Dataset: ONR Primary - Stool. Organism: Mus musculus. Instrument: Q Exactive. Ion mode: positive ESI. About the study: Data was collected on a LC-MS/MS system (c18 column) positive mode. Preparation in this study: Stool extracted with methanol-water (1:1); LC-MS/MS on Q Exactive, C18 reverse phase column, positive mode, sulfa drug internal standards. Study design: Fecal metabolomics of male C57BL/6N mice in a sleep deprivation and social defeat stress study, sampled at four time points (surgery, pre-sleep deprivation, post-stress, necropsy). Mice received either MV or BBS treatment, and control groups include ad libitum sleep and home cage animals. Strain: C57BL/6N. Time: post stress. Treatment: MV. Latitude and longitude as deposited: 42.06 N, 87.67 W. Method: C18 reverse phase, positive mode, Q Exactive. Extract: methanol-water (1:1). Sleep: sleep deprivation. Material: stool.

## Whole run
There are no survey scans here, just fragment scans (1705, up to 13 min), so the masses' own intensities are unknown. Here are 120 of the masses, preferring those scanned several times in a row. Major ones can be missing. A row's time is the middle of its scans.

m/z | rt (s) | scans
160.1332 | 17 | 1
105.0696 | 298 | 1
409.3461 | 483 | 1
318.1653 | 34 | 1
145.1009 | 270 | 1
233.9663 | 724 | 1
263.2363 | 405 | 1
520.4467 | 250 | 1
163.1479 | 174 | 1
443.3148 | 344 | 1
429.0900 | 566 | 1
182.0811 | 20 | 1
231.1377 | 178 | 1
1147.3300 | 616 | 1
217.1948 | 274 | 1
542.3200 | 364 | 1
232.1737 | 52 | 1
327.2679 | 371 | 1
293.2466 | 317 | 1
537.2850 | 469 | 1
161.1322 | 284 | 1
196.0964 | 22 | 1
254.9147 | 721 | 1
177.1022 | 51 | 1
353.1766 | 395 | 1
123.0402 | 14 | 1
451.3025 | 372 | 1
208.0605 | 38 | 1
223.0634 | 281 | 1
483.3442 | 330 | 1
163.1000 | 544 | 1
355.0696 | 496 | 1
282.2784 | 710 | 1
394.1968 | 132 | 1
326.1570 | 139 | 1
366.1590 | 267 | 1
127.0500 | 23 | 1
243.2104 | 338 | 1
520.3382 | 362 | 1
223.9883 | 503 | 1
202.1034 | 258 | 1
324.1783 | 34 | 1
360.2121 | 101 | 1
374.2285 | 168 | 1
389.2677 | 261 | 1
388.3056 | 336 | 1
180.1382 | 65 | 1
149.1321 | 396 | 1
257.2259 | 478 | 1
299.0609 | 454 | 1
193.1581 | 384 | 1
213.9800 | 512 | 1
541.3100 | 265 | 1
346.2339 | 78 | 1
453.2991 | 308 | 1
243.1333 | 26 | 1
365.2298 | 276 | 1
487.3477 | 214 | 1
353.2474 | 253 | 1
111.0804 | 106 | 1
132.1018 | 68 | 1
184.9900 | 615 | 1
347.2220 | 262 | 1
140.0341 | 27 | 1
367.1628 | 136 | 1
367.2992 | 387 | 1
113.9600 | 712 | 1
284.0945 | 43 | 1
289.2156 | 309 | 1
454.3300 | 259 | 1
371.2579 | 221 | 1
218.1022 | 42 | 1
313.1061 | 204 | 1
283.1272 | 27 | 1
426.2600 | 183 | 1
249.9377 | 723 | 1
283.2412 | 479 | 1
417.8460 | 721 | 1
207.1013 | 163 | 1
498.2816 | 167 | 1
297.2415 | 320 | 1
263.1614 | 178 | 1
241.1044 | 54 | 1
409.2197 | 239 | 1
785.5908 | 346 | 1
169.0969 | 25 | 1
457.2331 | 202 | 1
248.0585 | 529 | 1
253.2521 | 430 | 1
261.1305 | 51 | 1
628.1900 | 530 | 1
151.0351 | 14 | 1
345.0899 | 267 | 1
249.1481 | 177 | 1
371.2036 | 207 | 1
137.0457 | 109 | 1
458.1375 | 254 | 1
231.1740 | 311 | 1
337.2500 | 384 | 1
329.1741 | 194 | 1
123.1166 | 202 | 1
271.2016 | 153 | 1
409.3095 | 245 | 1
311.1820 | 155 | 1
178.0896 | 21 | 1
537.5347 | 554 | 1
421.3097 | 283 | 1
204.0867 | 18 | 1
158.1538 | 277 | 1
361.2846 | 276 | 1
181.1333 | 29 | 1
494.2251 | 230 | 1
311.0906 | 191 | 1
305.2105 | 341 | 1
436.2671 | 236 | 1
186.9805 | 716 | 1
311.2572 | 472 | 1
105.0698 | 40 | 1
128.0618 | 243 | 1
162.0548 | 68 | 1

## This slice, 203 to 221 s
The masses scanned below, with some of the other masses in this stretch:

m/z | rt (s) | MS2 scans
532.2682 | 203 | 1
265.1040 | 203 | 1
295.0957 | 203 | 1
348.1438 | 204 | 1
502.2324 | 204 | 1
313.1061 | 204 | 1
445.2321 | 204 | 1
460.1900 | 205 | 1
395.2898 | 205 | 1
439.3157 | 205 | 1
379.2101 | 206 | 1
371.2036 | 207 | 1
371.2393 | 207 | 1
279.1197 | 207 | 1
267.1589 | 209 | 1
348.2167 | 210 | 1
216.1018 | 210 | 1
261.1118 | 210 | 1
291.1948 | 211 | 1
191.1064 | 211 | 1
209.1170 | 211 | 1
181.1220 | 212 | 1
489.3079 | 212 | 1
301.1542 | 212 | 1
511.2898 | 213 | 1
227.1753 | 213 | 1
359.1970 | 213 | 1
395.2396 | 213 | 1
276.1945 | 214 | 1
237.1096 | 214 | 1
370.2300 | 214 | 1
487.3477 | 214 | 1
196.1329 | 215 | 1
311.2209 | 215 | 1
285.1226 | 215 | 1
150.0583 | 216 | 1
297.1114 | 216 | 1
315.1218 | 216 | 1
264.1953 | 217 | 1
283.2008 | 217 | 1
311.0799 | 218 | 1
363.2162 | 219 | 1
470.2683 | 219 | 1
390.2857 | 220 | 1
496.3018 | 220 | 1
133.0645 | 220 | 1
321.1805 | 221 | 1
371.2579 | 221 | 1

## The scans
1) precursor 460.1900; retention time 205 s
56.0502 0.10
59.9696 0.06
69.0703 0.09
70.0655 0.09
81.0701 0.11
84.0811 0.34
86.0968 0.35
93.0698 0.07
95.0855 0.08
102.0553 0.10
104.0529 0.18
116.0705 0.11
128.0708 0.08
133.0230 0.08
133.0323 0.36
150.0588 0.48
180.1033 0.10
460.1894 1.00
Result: By mass alone: 128.0708 C6H10NO2+, 116.0705 C5H10NO2+, 102.0553 C4H8NO2+, 95.0855 C7H11+, 93.0698 C7H9+, 86.0968 C5H12N+, 84.0811 C5H10N+, 81.0701 C6H9+, 70.0655 C4H8N+, 69.0703 C5H9+. Tentative formulas, best first: C23H30N3O5S+, score 0.19.

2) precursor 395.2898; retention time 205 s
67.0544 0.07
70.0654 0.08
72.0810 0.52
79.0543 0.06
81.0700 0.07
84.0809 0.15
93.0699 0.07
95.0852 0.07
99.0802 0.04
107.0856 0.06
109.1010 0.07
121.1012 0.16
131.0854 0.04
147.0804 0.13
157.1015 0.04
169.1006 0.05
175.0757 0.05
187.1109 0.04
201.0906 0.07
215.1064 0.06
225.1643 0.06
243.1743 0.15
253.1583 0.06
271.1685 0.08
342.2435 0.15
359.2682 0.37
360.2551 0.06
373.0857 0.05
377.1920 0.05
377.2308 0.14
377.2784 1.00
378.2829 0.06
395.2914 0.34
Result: Likely formula C22H38N2O4 ([M+H]+, ion C22H39N2O4+).
Peaks:
  395.2914 precursor
  377.2784 C22H37N2O3+
  359.2682 C22H35N2O2+
  342.2435 C22H32NO2+
  215.1064 C14H15O2+
  201.0906 C13H13O2+
  187.1109 C13H15O+
  175.0757 C11H11O2+
  169.1006 C13H13+
  157.1015 C12H13+
  147.0804 C10H11O+
  131.0854 C10H11+
  121.1012 C9H13+
  109.1010 C8H13+
  107.0856 C8H11+
  99.0802 C6H11O+
  95.0852 C7H11+
  93.0699 C7H9+
  84.0809 C5H10N+
  81.0700 C6H9+
  79.0543 C6H7+
  72.0810 C4H10N+
  70.0654 C4H8N+
  67.0544 C5H7+

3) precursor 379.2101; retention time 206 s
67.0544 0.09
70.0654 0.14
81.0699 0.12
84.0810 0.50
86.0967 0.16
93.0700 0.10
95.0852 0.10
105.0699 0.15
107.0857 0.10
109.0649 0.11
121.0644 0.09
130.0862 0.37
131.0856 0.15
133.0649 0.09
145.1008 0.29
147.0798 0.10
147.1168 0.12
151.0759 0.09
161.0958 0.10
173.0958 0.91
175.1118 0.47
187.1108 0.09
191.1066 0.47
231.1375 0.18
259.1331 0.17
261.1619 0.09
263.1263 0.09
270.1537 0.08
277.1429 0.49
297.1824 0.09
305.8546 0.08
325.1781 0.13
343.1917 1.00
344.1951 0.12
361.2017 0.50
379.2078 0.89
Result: Losses from the precursor: 3 H2O to 325.1781. By mass alone: 147.1168 C11H15+, 145.1008 C11H13+, 131.0856 C10H11+, 130.0862 C6H12NO2+, 121.0644 C8H9O+, 109.0649 C7H9O+, 107.0857 C8H11+, 105.0699 C8H9+, 95.0852 C7H11+, 93.0700 C7H9+, 86.0967 C5H12N+, 84.0810 C5H10N+, 81.0699 C6H9+, 70.0654 C4H8N+, 67.0544 C5H7+.

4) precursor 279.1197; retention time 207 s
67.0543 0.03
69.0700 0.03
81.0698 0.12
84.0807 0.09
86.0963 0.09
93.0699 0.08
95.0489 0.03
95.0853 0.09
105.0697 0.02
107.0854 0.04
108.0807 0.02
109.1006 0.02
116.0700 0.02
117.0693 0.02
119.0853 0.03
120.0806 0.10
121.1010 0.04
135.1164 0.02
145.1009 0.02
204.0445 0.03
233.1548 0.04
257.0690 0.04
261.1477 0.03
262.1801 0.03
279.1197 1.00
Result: By mass alone: 135.1164 C10H15+, 121.1010 C9H13+, 120.0806 C8H10N+, 119.0853 C9H11+, 117.0693 C9H9+, 116.0700 C5H10NO2+, 109.1006 C8H13+, 108.0807 C7H10N+, 107.0854 C8H11+, 105.0697 C8H9+, 95.0853 C7H11+, 95.0489 C6H7O+, 93.0699 C7H9+, 86.0963 C5H12N+, 84.0807 C5H10N+, 81.0698 C6H9+, 69.0700 C5H9+, 67.0543 C5H7+.

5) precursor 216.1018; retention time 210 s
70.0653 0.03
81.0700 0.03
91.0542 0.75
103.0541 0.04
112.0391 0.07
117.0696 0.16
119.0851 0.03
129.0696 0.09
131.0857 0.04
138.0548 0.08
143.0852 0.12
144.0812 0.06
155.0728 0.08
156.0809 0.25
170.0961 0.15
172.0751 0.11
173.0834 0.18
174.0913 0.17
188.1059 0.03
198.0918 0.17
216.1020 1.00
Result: The ion is C13H14NO2+.
Peaks:
  216.1020 precursor
  198.0918 C13H12NO+
  188.1059 C12H14NO+
  174.0913 C11H12NO+
  173.0834 C11H11NO+•
  172.0751 C11H10NO+
  170.0961 C12H12N+
  156.0809 C11H10N+
  155.0728 C11H9N+•
  144.0812 C10H10N+
  143.0852 C11H11+
  138.0548 C7H8NO2+
  131.0857 C10H11+
  129.0696 C10H9+
  119.0851 C9H11+
  117.0696 C9H9+
  112.0391 C5H6NO2+
  103.0541 C8H7+
  91.0542 C7H7+
  81.0700 C6H9+
  70.0653 C4H8N+

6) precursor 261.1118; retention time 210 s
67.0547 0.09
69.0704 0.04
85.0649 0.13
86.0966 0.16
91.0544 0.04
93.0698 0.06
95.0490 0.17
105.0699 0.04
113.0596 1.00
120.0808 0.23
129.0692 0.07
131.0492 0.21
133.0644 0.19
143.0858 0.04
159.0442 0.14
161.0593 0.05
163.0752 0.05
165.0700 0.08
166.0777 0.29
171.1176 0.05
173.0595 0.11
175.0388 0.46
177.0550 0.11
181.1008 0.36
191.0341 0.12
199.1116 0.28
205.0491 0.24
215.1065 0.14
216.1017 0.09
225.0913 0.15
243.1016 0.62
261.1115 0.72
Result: Precursor ion composition C15H17O4+; no structure assigned.
Peaks:
  261.1115 precursor
  243.1016 C15H15O3+
  225.0913 C15H13O2+
  215.1065 C14H15O2+
  205.0491 C11H9O4+
  199.1116 C14H15O+
  191.0341 C10H7O4+
  181.1008 C14H13+
  177.0550 C10H9O3+
  175.0388 C10H7O3+
  173.0595 C11H9O2+
  171.1176 C13H15+
  166.0777 C13H10+•
  165.0700 C13H9+
  163.0752 C10H11O2+
  161.0593 C10H9O2+
  159.0442 C10H7O2+
  143.0858 C11H11+
  133.0644 C9H9O+
  131.0492 C9H7O+
  129.0692 C10H9+
  113.0596 C6H9O2+
  105.0699 C8H9+
  95.0490 C6H7O+
  93.0698 C7H9+
  91.0544 C7H7+
  85.0649 C5H9O+
  69.0704 C5H9+
  67.0547 C5H7+

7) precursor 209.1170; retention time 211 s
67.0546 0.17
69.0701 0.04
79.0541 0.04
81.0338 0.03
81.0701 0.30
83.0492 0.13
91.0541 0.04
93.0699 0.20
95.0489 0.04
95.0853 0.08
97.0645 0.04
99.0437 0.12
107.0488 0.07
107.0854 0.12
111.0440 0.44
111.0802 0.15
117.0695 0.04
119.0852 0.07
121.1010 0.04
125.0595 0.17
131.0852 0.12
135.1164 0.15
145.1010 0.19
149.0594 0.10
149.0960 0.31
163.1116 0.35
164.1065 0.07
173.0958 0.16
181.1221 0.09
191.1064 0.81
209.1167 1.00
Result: The ion is C12H17O3+.
Peaks:
  209.1167 precursor
  191.1064 C12H15O2+
  181.1221 C11H17O2+
  173.0958 C12H13O+
  163.1116 C11H15O+
  149.0960 C10H13O+
  149.0594 C9H9O2+
  145.1010 C11H13+
  135.1164 C10H15+
  131.0852 C10H11+
  125.0595 C7H9O2+
  121.1010 C9H13+
  119.0852 C9H11+
  117.0695 C9H9+
  111.0802 C7H11O+
  111.0440 C6H7O2+
  107.0854 C8H11+
  107.0488 C7H7O+
  99.0437 C5H7O2+
  97.0645 C6H9O+
  95.0853 C7H11+
  95.0489 C6H7O+
  93.0699 C7H9+
  91.0541 C7H7+
  83.0492 C5H7O+
  81.0701 C6H9+
  81.0338 C5H5O+
  79.0541 C6H7+
  69.0701 C5H9+
  67.0546 C5H7+

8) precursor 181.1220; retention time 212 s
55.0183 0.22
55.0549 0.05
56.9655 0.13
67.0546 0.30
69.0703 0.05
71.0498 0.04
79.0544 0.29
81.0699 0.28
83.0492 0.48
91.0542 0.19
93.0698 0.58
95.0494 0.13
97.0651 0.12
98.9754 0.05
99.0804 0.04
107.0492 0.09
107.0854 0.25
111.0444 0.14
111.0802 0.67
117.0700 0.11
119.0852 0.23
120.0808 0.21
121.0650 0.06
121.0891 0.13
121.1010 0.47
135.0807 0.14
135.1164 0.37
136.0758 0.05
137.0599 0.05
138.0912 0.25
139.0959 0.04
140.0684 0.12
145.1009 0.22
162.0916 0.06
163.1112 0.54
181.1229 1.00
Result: C11H17O2+ fits the precursor's mass; [M+H]+ of C11H16O2. Structure not assigned.
Peaks:
  181.1229 precursor
  163.1112 C11H15O+
  145.1009 C11H13+
  137.0599 C8H9O2+
  135.1164 C10H15+
  135.0807 C9H11O+
  121.1010 C9H13+
  121.0650 C8H9O+
  119.0852 C9H11+
  117.0700 C9H9+
  111.0802 C7H11O+
  111.0444 C6H7O2+
  107.0854 C8H11+
  107.0492 C7H7O+
  99.0804 C6H11O+
  97.0651 C6H9O+
  95.0494 C6H7O+
  93.0698 C7H9+
  91.0542 C7H7+
  83.0492 C5H7O+
  81.0699 C6H9+
  79.0544 C6H7+
  71.0498 C4H7O+
  69.0703 C5H9+
  67.0546 C5H7+
  55.0549 C4H7+
  55.0183 C3H3O+

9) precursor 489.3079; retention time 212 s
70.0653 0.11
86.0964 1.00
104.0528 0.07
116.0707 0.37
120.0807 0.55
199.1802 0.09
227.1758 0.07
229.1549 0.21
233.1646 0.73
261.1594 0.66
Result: The ion is C26H41N4O5+. Class: Polypeptides.
Peaks:
  261.1594 C15H21N2O2+
  233.1646 C14H21N2O+
  229.1549 C11H21N2O3+
  227.1758 C12H23N2O2+
  199.1802 C11H23N2O+
  120.0807 C8H10N+
  116.0707 C5H10NO2+
  86.0964 C5H12N+
  70.0653 C4H8N+

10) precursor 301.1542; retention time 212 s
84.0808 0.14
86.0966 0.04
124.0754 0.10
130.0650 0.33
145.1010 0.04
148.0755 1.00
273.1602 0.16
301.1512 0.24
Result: The ion is C17H21N2O3+.
Peaks:
  301.1512 precursor
  273.1602 C16H21N2O2+
  148.0755 C9H10NO+
  145.1010 C11H13+
  130.0650 C9H8N+
  124.0754 C7H10NO+
  86.0966 C5H12N+
  84.0808 C5H10N+

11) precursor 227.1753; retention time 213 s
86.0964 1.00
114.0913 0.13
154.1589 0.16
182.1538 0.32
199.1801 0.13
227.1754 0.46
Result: The ion is C12H23N2O2+. Class: Carboxylic acids and derivatives.
Peaks:
  227.1754 precursor
  199.1801 C11H23N2O+
  182.1538 C11H20NO+
  154.1589 C10H20N+
  114.0913 C6H12NO+
  86.0964 C5H12N+

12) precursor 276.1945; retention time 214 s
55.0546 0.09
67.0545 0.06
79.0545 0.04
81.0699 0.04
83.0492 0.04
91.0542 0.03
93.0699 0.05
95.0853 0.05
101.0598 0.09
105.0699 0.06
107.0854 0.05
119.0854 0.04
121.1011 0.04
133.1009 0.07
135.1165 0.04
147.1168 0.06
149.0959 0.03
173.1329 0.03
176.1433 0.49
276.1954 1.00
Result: The ion is best explained as C17H26NO2+.
Peaks:
  276.1954 precursor
  176.1433 C12H18N+
  173.1329 C13H17+
  149.0959 C10H13O+
  147.1168 C11H15+
  135.1165 C10H15+
  133.1009 C10H13+
  121.1011 C9H13+
  119.0854 C9H11+
  107.0854 C8H11+
  105.0699 C8H9+
  101.0598 C5H9O2+
  95.0853 C7H11+
  93.0699 C7H9+
  91.0542 C7H7+
  83.0492 C5H7O+
  81.0699 C6H9+
  79.0545 C6H7+
  67.0545 C5H7+
  55.0546 C4H7+

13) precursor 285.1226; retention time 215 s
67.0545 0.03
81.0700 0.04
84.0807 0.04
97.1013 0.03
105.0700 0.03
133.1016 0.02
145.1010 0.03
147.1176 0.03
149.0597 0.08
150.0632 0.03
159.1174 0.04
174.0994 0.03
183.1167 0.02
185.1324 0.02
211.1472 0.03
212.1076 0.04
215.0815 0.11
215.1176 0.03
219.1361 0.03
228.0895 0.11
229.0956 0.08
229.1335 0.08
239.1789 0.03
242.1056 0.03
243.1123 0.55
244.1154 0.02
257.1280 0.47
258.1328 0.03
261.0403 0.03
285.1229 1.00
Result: The ion is C16H17N2O3+. A better scan would help confirm this.
Peaks:
  285.1229 precursor
  257.1280 C15H17N2O2+
  243.1123 C14H15N2O2+
  229.1335 C14H17N2O+
  228.0895 C13H12N2O2+•
  215.1176 C13H15N2O+
  215.0815 C12H11N2O2+
  212.1076 C14H14NO+
  185.1324 C14H17+
  183.1167 C14H15+
  159.1174 C12H15+
  149.0597 C9H9O2+
  145.1010 C11H13+
  133.1016 C10H13+
  105.0700 C8H9+
  84.0807 C5H10N+
  81.0700 C6H9+
  67.0545 C5H7+

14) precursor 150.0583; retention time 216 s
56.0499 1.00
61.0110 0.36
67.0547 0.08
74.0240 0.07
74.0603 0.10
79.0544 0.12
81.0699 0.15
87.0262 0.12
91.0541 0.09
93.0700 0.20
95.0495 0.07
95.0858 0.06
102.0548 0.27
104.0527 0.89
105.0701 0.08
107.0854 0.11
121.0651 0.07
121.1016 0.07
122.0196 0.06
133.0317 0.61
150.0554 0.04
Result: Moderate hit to Methionine, CSCCC(N)C(=O)O; C5H11NO2S as [M+H]+. The formula is firmer than the structure. (Organic acids and derivatives > Carboxylic acids and derivatives).
Peaks:
  133.0317 C5H9O2S+
  104.0527 C4H10NS+
  102.0548 C4H8NO2+
  87.0262 C4H7S+
  74.0603 C3H8NO+
  74.0240 C2H4NO2+
  61.0110 C2H5S+
  56.0499 C3H6N+

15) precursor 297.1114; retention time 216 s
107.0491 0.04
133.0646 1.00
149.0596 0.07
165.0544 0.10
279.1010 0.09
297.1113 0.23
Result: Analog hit: Enterolactone | O=C1OCC(Cc2cccc(O)c2)C1Cc1cccc(O)c1 | [M+H-H2O]+ | delta +15.9949 | +O. That gives C18H17O4+. Probably an extra oxygen (hydroxylated or oxidized form); the site is not known.
Peaks:
  297.1113 precursor
  279.1010 C18H15O3+
  165.0544 C9H9O3+
  149.0596 C9H9O2+
  133.0646 C9H9O+
  107.0491 C7H7O+

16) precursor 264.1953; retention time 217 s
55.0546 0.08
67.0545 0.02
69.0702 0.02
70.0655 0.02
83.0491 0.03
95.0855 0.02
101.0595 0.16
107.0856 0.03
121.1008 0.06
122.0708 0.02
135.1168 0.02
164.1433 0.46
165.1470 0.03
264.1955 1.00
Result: The ion is C16H26NO2+.
Peaks:
  264.1955 precursor
  164.1433 C11H18N+
  135.1168 C10H15+
  121.1008 C9H13+
  107.0856 C8H11+
  101.0595 C5H9O2+
  95.0855 C7H11+
  83.0491 C5H7O+
  70.0655 C4H8N+
  69.0702 C5H9+
  67.0545 C5H7+
  55.0546 C4H7+

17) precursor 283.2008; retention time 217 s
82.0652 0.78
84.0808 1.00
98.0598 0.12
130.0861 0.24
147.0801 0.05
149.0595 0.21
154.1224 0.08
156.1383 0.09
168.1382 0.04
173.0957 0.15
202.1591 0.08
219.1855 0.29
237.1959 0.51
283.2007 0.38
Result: The ion is C15H27N2O3+. Class: Carboxylic acids and derivatives.
Peaks:
  283.2007 precursor
  237.1959 C14H25N2O+
  219.1855 C14H23N2+
  202.1591 C14H20N+
  173.0957 C12H13O+
  168.1382 C10H18NO+
  156.1383 C9H18NO+
  154.1224 C9H16NO+
  149.0595 C9H9O2+
  147.0801 C10H11O+
  130.0861 C6H12NO2+
  98.0598 C5H8NO+
  84.0808 C5H10N+
  82.0652 C5H8N+

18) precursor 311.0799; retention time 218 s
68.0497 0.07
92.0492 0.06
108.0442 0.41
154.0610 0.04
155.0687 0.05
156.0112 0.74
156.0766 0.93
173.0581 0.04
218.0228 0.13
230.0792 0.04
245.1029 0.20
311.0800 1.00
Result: Putatively Sulfadimethoxine (C12H14N4O4S, [M+H]+): COc1cc(NS(=O)(=O)c2ccc(N)cc2)nc(OC)n1 Ambiguous: Sulfadoxine (COc1ncnc(NS(=O)(=O)c2ccc(N)cc2)c1OC) fits too. Compound class: Benzene and substituted derivatives.
Peaks:
  311.0800 precursor
  245.1029 C12H13N4O2+
  218.0228 C6H8N3O4S+
  156.0766 C6H10N3O2+
  156.0112 C6H6NO2S+
  154.0610 C6H8N3O2+
  108.0442 C6H6NO+
  92.0492 C6H6N+

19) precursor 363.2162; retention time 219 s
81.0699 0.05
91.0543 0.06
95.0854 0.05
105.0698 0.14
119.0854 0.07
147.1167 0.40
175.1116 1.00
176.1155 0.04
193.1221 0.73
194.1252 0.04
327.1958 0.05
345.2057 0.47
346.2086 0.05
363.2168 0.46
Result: The ion is C21H31O5+.
Peaks:
  363.2168 precursor
  345.2057 C21H29O4+
  327.1958 C21H27O3+
  193.1221 C12H17O2+
  175.1116 C12H15O+
  147.1167 C11H15+
  119.0854 C9H11+
  105.0698 C8H9+
  95.0854 C7H11+
  91.0543 C7H7+
  81.0699 C6H9+

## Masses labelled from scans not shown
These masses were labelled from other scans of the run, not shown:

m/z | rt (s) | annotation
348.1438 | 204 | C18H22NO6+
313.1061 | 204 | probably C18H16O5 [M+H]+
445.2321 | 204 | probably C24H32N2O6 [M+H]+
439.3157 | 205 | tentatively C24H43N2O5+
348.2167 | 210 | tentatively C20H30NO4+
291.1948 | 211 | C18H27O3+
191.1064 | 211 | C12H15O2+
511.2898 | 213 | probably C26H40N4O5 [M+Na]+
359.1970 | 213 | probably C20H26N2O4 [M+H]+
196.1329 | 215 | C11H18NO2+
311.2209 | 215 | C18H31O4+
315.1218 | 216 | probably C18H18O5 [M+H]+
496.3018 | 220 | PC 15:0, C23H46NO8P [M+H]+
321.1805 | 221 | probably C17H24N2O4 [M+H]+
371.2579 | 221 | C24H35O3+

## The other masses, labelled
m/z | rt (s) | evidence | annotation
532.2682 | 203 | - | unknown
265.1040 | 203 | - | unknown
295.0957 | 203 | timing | probably [M+H-H2O]+ of the molecule that gives 313.1061 (C18H16O5)
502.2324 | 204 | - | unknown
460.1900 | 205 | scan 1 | unknown
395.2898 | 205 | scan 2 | probably C22H38N2O4 [M+H]+
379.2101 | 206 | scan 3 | unknown
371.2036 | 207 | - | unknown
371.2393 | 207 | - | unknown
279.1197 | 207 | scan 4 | unknown
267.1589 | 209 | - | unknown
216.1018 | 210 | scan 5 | C13H14NO2+
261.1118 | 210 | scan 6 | C15H17O4+
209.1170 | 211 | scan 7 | C12H17O3+
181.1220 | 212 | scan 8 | probably C11H16O2 [M+H]+
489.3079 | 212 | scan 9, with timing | probably [M+H]+ of the molecule that gives 511.2898 (C26H40N4O5)
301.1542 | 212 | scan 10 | C17H21N2O3+
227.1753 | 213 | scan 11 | C12H23N2O2+
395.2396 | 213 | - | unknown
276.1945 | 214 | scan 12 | C17H26NO2+
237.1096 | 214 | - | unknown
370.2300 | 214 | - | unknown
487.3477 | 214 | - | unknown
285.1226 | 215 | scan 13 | probably C16H17N2O3+
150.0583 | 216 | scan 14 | tentatively Methionine or an isomer, C5H11NO2S [M+H]+
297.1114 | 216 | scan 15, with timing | probably [M+H-H2O]+ of the molecule that gives 315.1218 (C18H18O5)
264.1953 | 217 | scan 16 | C16H26NO2+
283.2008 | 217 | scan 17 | C15H27N2O3+
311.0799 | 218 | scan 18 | putatively Sulfadimethoxine or an isomer, C12H14N4O4S [M+H]+, often an added standard
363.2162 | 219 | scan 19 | C21H31O5+
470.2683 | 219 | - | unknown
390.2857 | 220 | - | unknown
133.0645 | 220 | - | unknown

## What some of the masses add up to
- At 204 s, 2 masses probably come from one molecule, C18H16O5: 313.1061 [M+H]+ and 295.0957 [M+H-H2O]+.
- At 213 s, 2 masses probably come from one molecule, C26H40N4O5: 511.2898 [M+Na]+ and 489.3079 [M+H]+.
- At 216 s, 2 masses probably come from one molecule, C18H18O5: 315.1218 [M+H]+ and 297.1114 [M+H-H2O]+.